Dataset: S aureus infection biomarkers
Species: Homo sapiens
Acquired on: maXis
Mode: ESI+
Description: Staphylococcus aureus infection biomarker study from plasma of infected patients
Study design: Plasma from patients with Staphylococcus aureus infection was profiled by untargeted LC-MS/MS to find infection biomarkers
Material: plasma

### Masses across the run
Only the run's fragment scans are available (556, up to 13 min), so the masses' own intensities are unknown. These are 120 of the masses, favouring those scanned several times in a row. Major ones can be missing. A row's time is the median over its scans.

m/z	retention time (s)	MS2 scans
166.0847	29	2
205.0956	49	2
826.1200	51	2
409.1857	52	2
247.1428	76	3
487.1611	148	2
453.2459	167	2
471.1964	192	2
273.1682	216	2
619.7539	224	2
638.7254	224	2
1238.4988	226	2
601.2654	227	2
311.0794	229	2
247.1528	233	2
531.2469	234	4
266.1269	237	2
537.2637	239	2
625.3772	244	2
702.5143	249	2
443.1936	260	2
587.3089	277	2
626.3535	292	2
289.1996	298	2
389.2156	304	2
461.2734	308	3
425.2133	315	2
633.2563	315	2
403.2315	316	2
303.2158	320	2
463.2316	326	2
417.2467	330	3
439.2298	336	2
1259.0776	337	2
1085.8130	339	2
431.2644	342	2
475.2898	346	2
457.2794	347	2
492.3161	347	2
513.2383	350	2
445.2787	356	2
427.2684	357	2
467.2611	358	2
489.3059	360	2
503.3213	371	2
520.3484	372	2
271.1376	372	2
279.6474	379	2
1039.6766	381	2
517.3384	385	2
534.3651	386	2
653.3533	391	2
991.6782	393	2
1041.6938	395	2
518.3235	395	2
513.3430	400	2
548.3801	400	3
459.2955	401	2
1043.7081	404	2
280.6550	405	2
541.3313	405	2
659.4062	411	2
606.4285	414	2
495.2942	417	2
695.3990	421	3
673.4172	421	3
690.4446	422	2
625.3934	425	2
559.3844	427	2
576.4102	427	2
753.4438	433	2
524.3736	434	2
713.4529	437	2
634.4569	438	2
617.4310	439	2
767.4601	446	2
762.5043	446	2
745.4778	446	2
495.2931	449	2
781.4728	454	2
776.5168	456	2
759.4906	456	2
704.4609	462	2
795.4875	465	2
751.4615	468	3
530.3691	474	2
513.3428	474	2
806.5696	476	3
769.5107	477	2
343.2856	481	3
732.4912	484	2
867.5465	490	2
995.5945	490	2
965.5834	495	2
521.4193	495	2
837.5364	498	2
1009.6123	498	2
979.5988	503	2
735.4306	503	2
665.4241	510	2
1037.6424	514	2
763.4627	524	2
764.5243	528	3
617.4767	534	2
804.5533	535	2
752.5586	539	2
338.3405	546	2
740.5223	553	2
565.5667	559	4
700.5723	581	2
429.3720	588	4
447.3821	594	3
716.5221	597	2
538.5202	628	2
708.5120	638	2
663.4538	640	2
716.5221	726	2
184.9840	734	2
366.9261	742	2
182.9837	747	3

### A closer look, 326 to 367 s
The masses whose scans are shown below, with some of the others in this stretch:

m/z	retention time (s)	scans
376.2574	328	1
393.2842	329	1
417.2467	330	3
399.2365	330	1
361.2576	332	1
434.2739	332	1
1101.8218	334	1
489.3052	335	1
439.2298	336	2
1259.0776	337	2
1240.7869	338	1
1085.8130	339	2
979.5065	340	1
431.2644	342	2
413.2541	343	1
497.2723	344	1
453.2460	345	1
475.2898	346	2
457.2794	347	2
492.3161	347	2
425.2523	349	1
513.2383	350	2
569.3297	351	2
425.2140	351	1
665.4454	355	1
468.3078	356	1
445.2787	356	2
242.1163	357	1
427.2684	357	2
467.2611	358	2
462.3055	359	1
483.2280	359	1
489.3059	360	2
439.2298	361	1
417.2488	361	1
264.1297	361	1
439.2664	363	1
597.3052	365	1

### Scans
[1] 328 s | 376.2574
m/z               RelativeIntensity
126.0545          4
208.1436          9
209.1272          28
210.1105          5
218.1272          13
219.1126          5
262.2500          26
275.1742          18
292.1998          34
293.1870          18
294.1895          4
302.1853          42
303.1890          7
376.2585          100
[M+H]+ of C21H33N3O3; best candidate, uncertain: CC(C)(C)C(=O)Nc1cc(NC(=O)C(C)(C)C)cc(NC(=O)C(C)(C)C)c1. Confidence 0.69.
Peak assignments:
376.2585 C21H34N3O3+ precursor
302.1853 C17H24N3O2+ (C4H10O lost)
292.1998 C16H26N3O2+ (C5H8O lost)
275.1742 C16H23N2O2+
262.2500 C18H32N+
219.1126 C12H15N2O2+
218.1272 C12H16N3O+
210.1105 C11H16NO3+
209.1272 C11H17N2O2+
208.1436 C11H18N3O+
126.0545 C6H8NO2+
Chance of each structure for C21H33N3O3 [M+H]+:
0.69 CC(C)(C)C(=O)Nc1cc(NC(=O)C(C)(C)C)cc(NC(=O)C(C)(C)C)c1
0.31 something else

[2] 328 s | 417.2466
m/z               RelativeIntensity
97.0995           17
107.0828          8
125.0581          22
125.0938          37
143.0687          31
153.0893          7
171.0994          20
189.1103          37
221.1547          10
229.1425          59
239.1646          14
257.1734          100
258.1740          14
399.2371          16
Ion C21H37O8+, likely [M+H]+ of C21H36O8; structure open. Confidence 0.95.
Peak assignments:
399.2371 C21H35O7+ (H2O lost)
257.1734 C14H25O4+
239.1646 C14H23O3+
229.1425 C12H21O4+
189.1103 C9H17O4+
171.0994 C9H15O3+
153.0893 C9H13O2+
143.0687 C7H11O3+
125.0938 C8H13O+
125.0581 C7H9O2+
107.0828 C8H11+
97.0995 C7H13+
Chance of each structure for C21H36O8 [M+H]+:
0.18 CC(C)(COC(=O)CCCCCCCC(=O)O)COC(=O)CCCCCC(=O)O (in silico)
0.82 something else

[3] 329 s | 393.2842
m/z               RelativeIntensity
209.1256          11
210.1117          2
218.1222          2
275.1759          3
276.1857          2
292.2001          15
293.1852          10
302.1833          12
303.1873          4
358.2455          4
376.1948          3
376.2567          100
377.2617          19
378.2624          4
Comes out with scan 1, and together they fit one molecule, C21H33N3O3, as [M+H]+ there and [M+NH4]+ here. [M+NH4]+ of C21H33N3O3; best candidate, uncertain: CC(C)(C)C(=O)Nc1cc(NC(=O)C(C)(C)C)cc(NC(=O)C(C)(C)C)c1. Confidence 0.67. Likely class: Benzene and substituted derivatives.
Peak assignments:
376.2567 C21H34N3O3+ (NH3 lost)
293.1852 C16H25N2O3+
292.2001 C16H26N3O2+
209.1256 C11H17N2O2+
Chance of each structure for C21H33N3O3 [M+NH4]+:
0.67 CC(C)(C)C(=O)Nc1cc(NC(=O)C(C)(C)C)cc(NC(=O)C(C)(C)C)c1
0.05 N-[3,5-bis(2-methylbutanoylamino)phenyl]-2-methylbutanamide, CCC(C)C(=O)Nc1cc(NC(=O)C(C)CC)cc(NC(=O)C(C)CC)c1
0.28 something else

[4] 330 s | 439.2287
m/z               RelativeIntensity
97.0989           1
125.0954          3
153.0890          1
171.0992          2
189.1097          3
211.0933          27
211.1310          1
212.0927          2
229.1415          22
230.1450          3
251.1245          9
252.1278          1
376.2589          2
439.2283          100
Ion C21H36NaO8+, likely [M+Na]+ of C21H36O8; structure open. Confidence 0.97.
Peak assignments:
439.2283 C21H36NaO8+ precursor
189.1097 C9H17O4+
125.0954 C8H13O+
97.0989 C7H13+
Chance of each structure for C21H36O8 [M+Na]+:
0.50 9-[2-(8-carboxyoctanoyloxy)propoxy]-9-oxononanoic acid, CC(COC(=O)CCCCCCCC(=O)O)OC(=O)CCCCCCCC(=O)O
0.03 O=C(O)CCCCCCCC(=O)OCCCOC(=O)CCCCCCCC(=O)O (in silico)
0.47 something else

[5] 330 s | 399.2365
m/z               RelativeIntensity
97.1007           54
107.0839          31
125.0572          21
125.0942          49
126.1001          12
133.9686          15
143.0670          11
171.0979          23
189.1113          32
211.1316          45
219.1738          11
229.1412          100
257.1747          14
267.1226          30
Elutes with scan 2, and together they fit one molecule, C21H36O8, as [M+H]+ there and [M+H-H2O]+ here. So this ion is probably C21H35O7+.
Peak assignments:
267.1226 C14H19O5+
257.1747 C14H25O4+
229.1412 C12H21O4+
219.1738 C15H23O+
211.1316 C12H19O3+
189.1113 C9H17O4+
125.0942 C8H13O+
125.0572 C7H9O2+
107.0839 C8H11+
97.1007 C7H13+

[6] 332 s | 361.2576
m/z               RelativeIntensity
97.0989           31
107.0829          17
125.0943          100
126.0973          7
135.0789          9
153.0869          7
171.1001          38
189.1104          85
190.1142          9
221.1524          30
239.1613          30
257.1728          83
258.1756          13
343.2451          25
Ion C19H37O6+, likely [M+H]+ of C19H36O6; structure open. Confidence 0.95. Likely class: Fatty Acyls.
Peak assignments:
343.2451 C19H35O5+ (H2O lost)
257.1728 C14H25O4+
189.1104 C9H17O4+
171.1001 C9H15O3+
135.0789 C9H11O+
125.0943 C8H13O+
107.0829 C8H11+
97.0989 C7H13+
Chance of each structure for C19H36O6 [M+H]+:
0.08 CC(C)(CO)COC(=O)CCCCCCCC(=O)OCC(C)(C)CO (in silico)
0.07 bis(5-hydroxypentyl) nonanedioate, O=C(CCCCCCCC(=O)OCCCCCO)OCCCCCO
0.85 something else

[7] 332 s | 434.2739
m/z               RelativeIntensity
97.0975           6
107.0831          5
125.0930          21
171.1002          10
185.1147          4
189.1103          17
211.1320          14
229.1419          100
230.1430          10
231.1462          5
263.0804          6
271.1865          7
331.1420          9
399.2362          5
Appears at about the same time as scan 2, and the two masses fit one molecule, C21H36O8, as [M+H]+ there and [M+NH4]+ here. The ion is then C21H40NO8+.
Peak assignments:
399.2362 C21H35O7+ (H2O + NH3 lost)
271.1865 C15H27O4+
229.1419 C12H21O4+
211.1320 C12H19O3+
189.1103 C9H17O4+
171.1002 C9H15O3+
107.0831 C8H11+
Chance of each structure for C21H36O8 [M+NH4]+:
0.49 9-[2-(8-carboxyoctanoyloxy)propoxy]-9-oxononanoic acid, CC(COC(=O)CCCCCCCC(=O)O)OC(=O)CCCCCCCC(=O)O
0.05 O=C(O)CCCCCCCC(=O)OCCCOC(=O)CCCCCCCC(=O)O (in silico)
0.46 something else

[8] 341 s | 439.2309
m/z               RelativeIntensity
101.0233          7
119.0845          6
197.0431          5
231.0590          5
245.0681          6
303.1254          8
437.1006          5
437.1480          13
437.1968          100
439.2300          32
Composition C21H36NaO8+; not identified further. A better scan would help confirm this. Much of the strong signal is not assigned to this ion.

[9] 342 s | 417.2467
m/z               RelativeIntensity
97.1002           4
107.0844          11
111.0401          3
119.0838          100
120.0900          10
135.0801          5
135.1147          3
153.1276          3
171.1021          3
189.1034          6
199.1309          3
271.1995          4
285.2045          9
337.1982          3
Tentative composition C21H37O8+. Another ion of the same compound would help confirm this. Confidence 0.56.
Peak assignments:
285.2045 C16H29O4+
135.0801 C9H11O+
119.0838 C9H11+
107.0844 C8H11+

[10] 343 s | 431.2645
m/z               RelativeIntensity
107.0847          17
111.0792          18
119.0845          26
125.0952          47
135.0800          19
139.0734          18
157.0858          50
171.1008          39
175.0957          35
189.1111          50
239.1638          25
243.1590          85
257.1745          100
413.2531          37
Ion C22H39O8+, likely [M+H]+ of C22H38O8; structure open. Confidence 0.98.
Peak assignments:
413.2531 C22H37O7+ (H2O lost)
257.1745 C14H25O4+
243.1590 C13H23O4+
239.1638 C14H23O3+
189.1111 C9H17O4+
175.0957 C8H15O4+
171.1008 C9H15O3+
157.0858 C8H13O3+
139.0734 C8H11O2+
135.0800 C9H11O+
125.0952 C8H13O+
119.0845 C9H11+
111.0792 C7H11O+
107.0847 C8H11+
Chance of each structure for C22H38O8 [M+H]+:
0.19 CC(C)(COC(=O)CCCCCCCC(=O)O)COC(=O)CCCCCCC(=O)O (in silico)
0.81 something else

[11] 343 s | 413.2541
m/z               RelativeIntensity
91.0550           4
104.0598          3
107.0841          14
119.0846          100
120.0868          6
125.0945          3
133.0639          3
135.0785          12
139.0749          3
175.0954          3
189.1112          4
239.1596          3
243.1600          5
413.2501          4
Elutes with scan 10, and together they fit one molecule, C22H38O8, as [M+H]+ there and [M+H-H2O]+ here. From this scan alone: Formula candidates: C23H33N4O3+ 0.14.

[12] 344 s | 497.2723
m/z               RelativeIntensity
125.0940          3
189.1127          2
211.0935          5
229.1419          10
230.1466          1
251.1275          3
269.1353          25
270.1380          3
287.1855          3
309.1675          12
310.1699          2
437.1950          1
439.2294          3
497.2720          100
Ion C24H42NaO9+, likely [M+Na]+ of C24H42O9; structure open. Another ion of the same compound would help confirm this. Confidence 0.89.
Peak assignments:
497.2720 C24H42NaO9+ precursor
287.1855 C15H27O5+
251.1275 C14H19O4+
229.1419 C12H21O4+
189.1127 C9H17O4+

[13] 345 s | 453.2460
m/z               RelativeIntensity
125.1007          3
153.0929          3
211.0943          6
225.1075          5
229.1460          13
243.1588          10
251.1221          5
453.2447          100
Elutes with scan 10, and together they fit one molecule, C22H38O8, as [M+H]+ there and [M+Na]+ here. That would make the ion C22H38NaO8+.
Peak assignments:
453.2447 C22H38NaO8+ precursor
251.1221 C12H20NaO4+
243.1588 C13H23O4+
225.1075 C10H18NaO4+

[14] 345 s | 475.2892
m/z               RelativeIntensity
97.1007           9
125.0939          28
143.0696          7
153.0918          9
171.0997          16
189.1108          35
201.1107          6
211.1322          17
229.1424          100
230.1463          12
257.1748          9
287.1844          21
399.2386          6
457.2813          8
Comes out with scan 12, and the two masses fit one molecule, C24H42O9, as [M+Na]+ there and [M+H]+ here. That would make the ion C24H43O9+.
Peak assignments:
399.2386 C21H35O7+ (C3H8O2 lost)
287.1844 C15H27O5+
257.1748 C14H25O4+
229.1424 C12H21O4+
211.1322 C12H19O3+
201.1107 C10H17O4+
189.1108 C9H17O4+
171.0997 C9H15O3+
143.0696 C7H11O3+
125.0939 C8H13O+
97.1007 C7H13+

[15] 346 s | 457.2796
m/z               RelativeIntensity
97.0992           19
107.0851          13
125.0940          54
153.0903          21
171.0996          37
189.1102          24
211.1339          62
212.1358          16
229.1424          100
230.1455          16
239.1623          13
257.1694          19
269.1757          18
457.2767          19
Tentative composition C24H41O8+. Confidence 0.55.
Peak assignments:
457.2767 C24H41O8+ precursor
269.1757 C15H25O4+
239.1623 C14H23O3+
229.1424 C12H21O4+
189.1102 C9H17O4+
171.0996 C9H15O3+
153.0903 C9H13O2+
125.0940 C8H13O+
107.0851 C8H11+
97.0992 C7H13+

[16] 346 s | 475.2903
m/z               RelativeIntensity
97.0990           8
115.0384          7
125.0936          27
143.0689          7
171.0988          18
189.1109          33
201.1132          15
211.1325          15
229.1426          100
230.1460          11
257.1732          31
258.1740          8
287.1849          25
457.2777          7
Elutes with scan 12, and the two masses fit one molecule, C24H42O9, as [M+Na]+ there and [M+H]+ here. So this ion is probably C24H43O9+.
Peak assignments:
457.2777 C24H41O8+ (H2O lost)
287.1849 C15H27O5+
257.1732 C14H25O4+
229.1426 C12H21O4+
211.1325 C12H19O3+
189.1109 C9H17O4+
171.0988 C9H15O3+
143.0689 C7H11O3+
125.0936 C8H13O+
115.0384 C5H7O3+
97.0990 C7H13+

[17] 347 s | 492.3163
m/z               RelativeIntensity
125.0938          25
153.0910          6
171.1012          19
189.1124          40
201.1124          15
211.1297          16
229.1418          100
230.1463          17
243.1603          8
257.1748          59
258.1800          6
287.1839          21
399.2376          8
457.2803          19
Comes out with scan 12, and the two masses fit one molecule, C24H42O9, as [M+Na]+ there and [M+NH4]+ here. So this ion is probably C24H46NO9+.
Peak assignments:
457.2803 C24H41O8+ (H2O + NH3 lost)
399.2376 C21H35O7+
287.1839 C15H27O5+
229.1418 C12H21O4+
211.1297 C12H19O3+
201.1124 C10H17O4+
189.1124 C9H17O4+
171.1012 C9H15O3+
153.0910 C9H13O2+
125.0938 C8H13O+

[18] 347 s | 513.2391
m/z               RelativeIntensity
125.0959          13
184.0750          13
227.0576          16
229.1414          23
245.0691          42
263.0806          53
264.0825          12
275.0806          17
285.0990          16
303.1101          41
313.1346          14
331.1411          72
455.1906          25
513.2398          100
Tentative composition C24H42KO9+. Another ion of the same compound would help confirm this.

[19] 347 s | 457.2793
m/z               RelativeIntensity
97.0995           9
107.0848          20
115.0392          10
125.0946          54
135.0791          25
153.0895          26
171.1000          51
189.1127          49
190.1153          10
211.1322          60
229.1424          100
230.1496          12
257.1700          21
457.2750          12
Tentative composition C24H41O8+. Confidence 0.55.
Peak assignments:
457.2750 C24H41O8+ precursor
257.1700 C14H25O4+
229.1424 C12H21O4+
211.1322 C12H19O3+
189.1127 C9H17O4+
171.1000 C9H15O3+
153.0895 C9H13O2+
135.0791 C9H11O+
125.0946 C8H13O+
115.0392 C5H7O3+
107.0848 C8H11+
97.0995 C7H13+

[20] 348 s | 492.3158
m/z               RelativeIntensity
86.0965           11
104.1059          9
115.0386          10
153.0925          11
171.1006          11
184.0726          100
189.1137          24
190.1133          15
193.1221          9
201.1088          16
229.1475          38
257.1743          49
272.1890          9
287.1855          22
Appears at about the same time as scan 12, and together they fit one molecule, C24H42O9, as [M+Na]+ there and [M+NH4]+ here. From this scan alone: Small ions: 104.1059 C5H14NO+, 86.0965 C5H12N+.

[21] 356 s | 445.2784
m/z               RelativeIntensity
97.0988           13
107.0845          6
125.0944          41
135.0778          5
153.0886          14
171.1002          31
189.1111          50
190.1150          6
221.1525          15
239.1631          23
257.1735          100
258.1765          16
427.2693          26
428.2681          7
Ion C23H41O8+, likely [M+H]+ of C23H40O8; structure open. Confidence 0.99.
Peak assignments:
427.2693 C23H39O7+ (H2O lost)
257.1735 C14H25O4+
239.1631 C14H23O3+
221.1525 C14H21O2+
189.1111 C9H17O4+
171.1002 C9H15O3+
153.0886 C9H13O2+
135.0778 C9H11O+
125.0944 C8H13O+
107.0845 C8H11+
97.0988 C7H13+
Chance of each structure for C23H40O8 [M+H]+:
0.14 CC(C)(COC(=O)CCCCCCCC(=O)O)COC(=O)CCCCCCCC(=O)O (in silico)
0.04 O=C(O)CCCCCCCC(=O)OCCCCCOC(=O)CCCCCCCC(=O)O (in silico)
0.82 something else

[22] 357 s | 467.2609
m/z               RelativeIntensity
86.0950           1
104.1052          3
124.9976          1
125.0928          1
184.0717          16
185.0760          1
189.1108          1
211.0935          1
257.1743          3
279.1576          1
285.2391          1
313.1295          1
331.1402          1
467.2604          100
Appears at about the same time as scan 21, and together they fit one molecule, C23H40O8, as [M+H]+ there and [M+Na]+ here. Going by this scan only: Small ions: 104.1052 C5H14NO+. Commonly read as 104.1052 (choline), though other structures fit.

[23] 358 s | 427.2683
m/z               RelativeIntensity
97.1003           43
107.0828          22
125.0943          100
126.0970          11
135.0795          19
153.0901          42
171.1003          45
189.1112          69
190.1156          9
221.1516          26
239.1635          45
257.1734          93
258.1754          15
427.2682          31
Elutes with scan 21, and together they fit one molecule, C23H40O8, as [M+H]+ there and [M+H-H2O]+ here. Without that clue: Formula candidates: C23H39O7+ 0.55. Assuming C23H39O7+: peaks explained: 257.1734 C14H25O4+, 239.1635 C14H23O3+, 221.1516 C14H21O2+, 189.1112 C9H17O4+, 171.1003 C9H15O3+, 153.0901 C9H13O2+, 135.0795 C9H11O+, 125.0943 C8H13O+, 107.0828 C8H11+, 97.1003 C7H13+.

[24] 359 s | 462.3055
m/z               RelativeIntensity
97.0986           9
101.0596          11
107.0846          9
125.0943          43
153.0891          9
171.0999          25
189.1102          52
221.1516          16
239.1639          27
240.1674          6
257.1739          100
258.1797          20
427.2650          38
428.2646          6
Elutes with scan 21, and together they fit one molecule, C23H40O8, as [M+H]+ there and [M+NH4]+ here. So this ion is probably C23H44NO8+.
Peak assignments:
428.2646 C22H38NO7+
427.2650 C23H39O7+ (H2O + NH3 lost)
257.1739 C14H25O4+
239.1639 C14H23O3+
221.1516 C14H21O2+
189.1102 C9H17O4+
171.0999 C9H15O3+
153.0891 C9H13O2+
125.0943 C8H13O+
107.0846 C8H11+
101.0596 C5H9O2+
97.0986 C7H13+
Chance of each structure for C23H40O8 [M+NH4]+:
0.14 CC(C)(COC(=O)CCCCCCCC(=O)O)COC(=O)CCCCCCCC(=O)O (in silico)
0.86 something else

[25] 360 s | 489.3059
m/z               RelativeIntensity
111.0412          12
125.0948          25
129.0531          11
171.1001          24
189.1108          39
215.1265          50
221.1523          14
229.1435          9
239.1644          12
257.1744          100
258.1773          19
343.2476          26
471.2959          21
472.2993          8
Ion C25H45O9+, likely [M+H]+ of C25H44O9; structure open. Confidence 0.94.
Peak assignments:
471.2959 C25H43O8+ (H2O lost)
343.2476 C19H35O5+
257.1744 C14H25O4+
239.1644 C14H23O3+
229.1435 C12H21O4+
221.1523 C14H21O2+
215.1265 C11H19O4+
189.1108 C9H17O4+
171.1001 C9H15O3+
129.0531 C6H9O3+
125.0948 C8H13O+

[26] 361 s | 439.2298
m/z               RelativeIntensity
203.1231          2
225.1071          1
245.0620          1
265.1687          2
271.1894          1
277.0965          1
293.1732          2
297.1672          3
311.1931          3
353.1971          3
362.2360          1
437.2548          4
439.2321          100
Ion C21H36NaO8+, likely [M+Na]+ of C21H36O8; structure open. Another ion of the same compound would help confirm this. Confidence 0.87.
Peak assignments:
353.1971 C19H29O6+
271.1894 C15H27O4+
225.1071 C10H18NaO4+

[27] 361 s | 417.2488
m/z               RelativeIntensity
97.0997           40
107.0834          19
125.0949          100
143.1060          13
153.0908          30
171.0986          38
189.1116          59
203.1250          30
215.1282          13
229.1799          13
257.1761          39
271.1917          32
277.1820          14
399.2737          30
Comes out with scan 26, and the two masses fit one molecule, C21H36O8, as [M+Na]+ there and [M+H]+ here. Without that clue: Neutral losses: C6H10O4 to 271.1917. Small ions: 97.0997 C7H13+.

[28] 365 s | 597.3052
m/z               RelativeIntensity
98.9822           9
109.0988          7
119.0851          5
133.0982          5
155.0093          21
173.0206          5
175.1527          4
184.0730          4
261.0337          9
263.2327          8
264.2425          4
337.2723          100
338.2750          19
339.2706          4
A weak lead: LPI 18:2, C27H49O12P, [M+H]+. A better scan would help confirm this. Confidence 0.55.
Peak assignments:
337.2723 C21H37O3+
263.2327 C18H31O+
155.0093 C3H8O5P+
133.0982 C10H13+
119.0851 C9H11+
109.0988 C8H13+
98.9822 H4O4P+

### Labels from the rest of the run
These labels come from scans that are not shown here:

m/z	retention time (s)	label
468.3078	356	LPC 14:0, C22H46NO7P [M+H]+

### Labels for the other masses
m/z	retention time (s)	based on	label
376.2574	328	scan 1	tentatively CC(C)(C)C(=O)Nc1cc(NC(=O)C(C)(C)C)cc(NC(=O)C(C)(C)C)c1, C21H33N3O3 [M+H]+, usually a lab contaminant
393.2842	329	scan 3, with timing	probably [M+NH4]+ of the molecule that gives 376.2574 (C21H33N3O3), usually a lab contaminant
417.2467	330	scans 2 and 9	probably C21H36O8 [M+H]+
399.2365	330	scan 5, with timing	probably [M+H-H2O]+ of the molecule that gives 417.2467 (C21H36O8)
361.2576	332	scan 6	probably C19H36O6 [M+H]+
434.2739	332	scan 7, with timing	probably [M+NH4]+ of the molecule that gives 417.2467 (C21H36O8)
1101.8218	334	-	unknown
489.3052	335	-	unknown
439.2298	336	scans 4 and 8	probably C21H36O8 [M+Na]+
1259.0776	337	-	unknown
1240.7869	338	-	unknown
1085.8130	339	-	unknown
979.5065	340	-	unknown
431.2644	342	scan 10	probably C22H38O8 [M+H]+
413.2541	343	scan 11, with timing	probably [M+H-H2O]+ of the molecule that gives 431.2644 (C22H38O8)
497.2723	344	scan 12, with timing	probably [M+Na]+ of the molecule that gives 475.2898 (C24H42O9)
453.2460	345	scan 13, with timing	probably [M+Na]+ of the molecule that gives 431.2644 (C22H38O8)
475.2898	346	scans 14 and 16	probably C24H42O9 [M+H]+
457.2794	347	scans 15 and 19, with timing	probably [M+H-H2O]+ of the molecule that gives 475.2898 (C24H42O9)
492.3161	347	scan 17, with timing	probably [M+NH4]+ of the molecule that gives 475.2898 (C24H42O9)
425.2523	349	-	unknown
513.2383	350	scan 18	tentatively C24H42KO9+
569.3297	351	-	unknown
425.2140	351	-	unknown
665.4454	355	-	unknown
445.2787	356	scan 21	probably C23H40O8 [M+H]+
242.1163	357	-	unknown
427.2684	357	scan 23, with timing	probably [M+H-H2O]+ of the molecule that gives 445.2787 (C23H40O8)
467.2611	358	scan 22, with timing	probably [M+Na]+ of the molecule that gives 445.2787 (C23H40O8)
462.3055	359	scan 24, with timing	probably [M+NH4]+ of the molecule that gives 445.2787 (C23H40O8)
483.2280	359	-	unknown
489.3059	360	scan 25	probably C25H44O9 [M+H]+
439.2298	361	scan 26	probably C21H36O8 [M+Na]+
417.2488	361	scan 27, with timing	probably [M+H]+ of the molecule that gives 439.2298 (C21H36O8)
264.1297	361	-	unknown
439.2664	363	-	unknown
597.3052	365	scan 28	tentatively LPI 18:2, C27H49O12P [M+H]+

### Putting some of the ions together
- At 328 s, 2 masses probably come from one molecule, tentatively CC(C)(C)C(=O)Nc1cc(NC(=O)C(C)(C)C)cc(NC(=O)C(C)(C)C)c1 (C21H33N3O3), usually a lab contaminant: 376.2574 [M+H]+ and 393.2842 [M+NH4]+.
- At 330 s, 3 masses probably come from one molecule, C21H36O8: 417.2467 [M+H]+, 434.2739 [M+NH4]+ and 399.2365 [M+H-H2O]+.
- At 342 s, 3 masses probably come from one molecule, C22H38O8: 431.2644 [M+H]+, 453.2460 [M+Na]+ and 413.2541 [M+H-H2O]+.
- At 346 s, 4 masses probably come from one molecule, C24H42O9: 475.2898 [M+H]+, 497.2723 [M+Na]+, 492.3161 [M+NH4]+ and 457.2794 [M+H-H2O]+.
- At 356 s, 4 masses probably come from one molecule, C23H40O8: 445.2787 [M+H]+, 467.2611 [M+Na]+, 462.3055 [M+NH4]+ and 427.2684 [M+H-H2O]+.
- At 361 s, 2 masses probably come from one molecule, C21H36O8: 439.2298 [M+Na]+ and 417.2488 [M+H]+.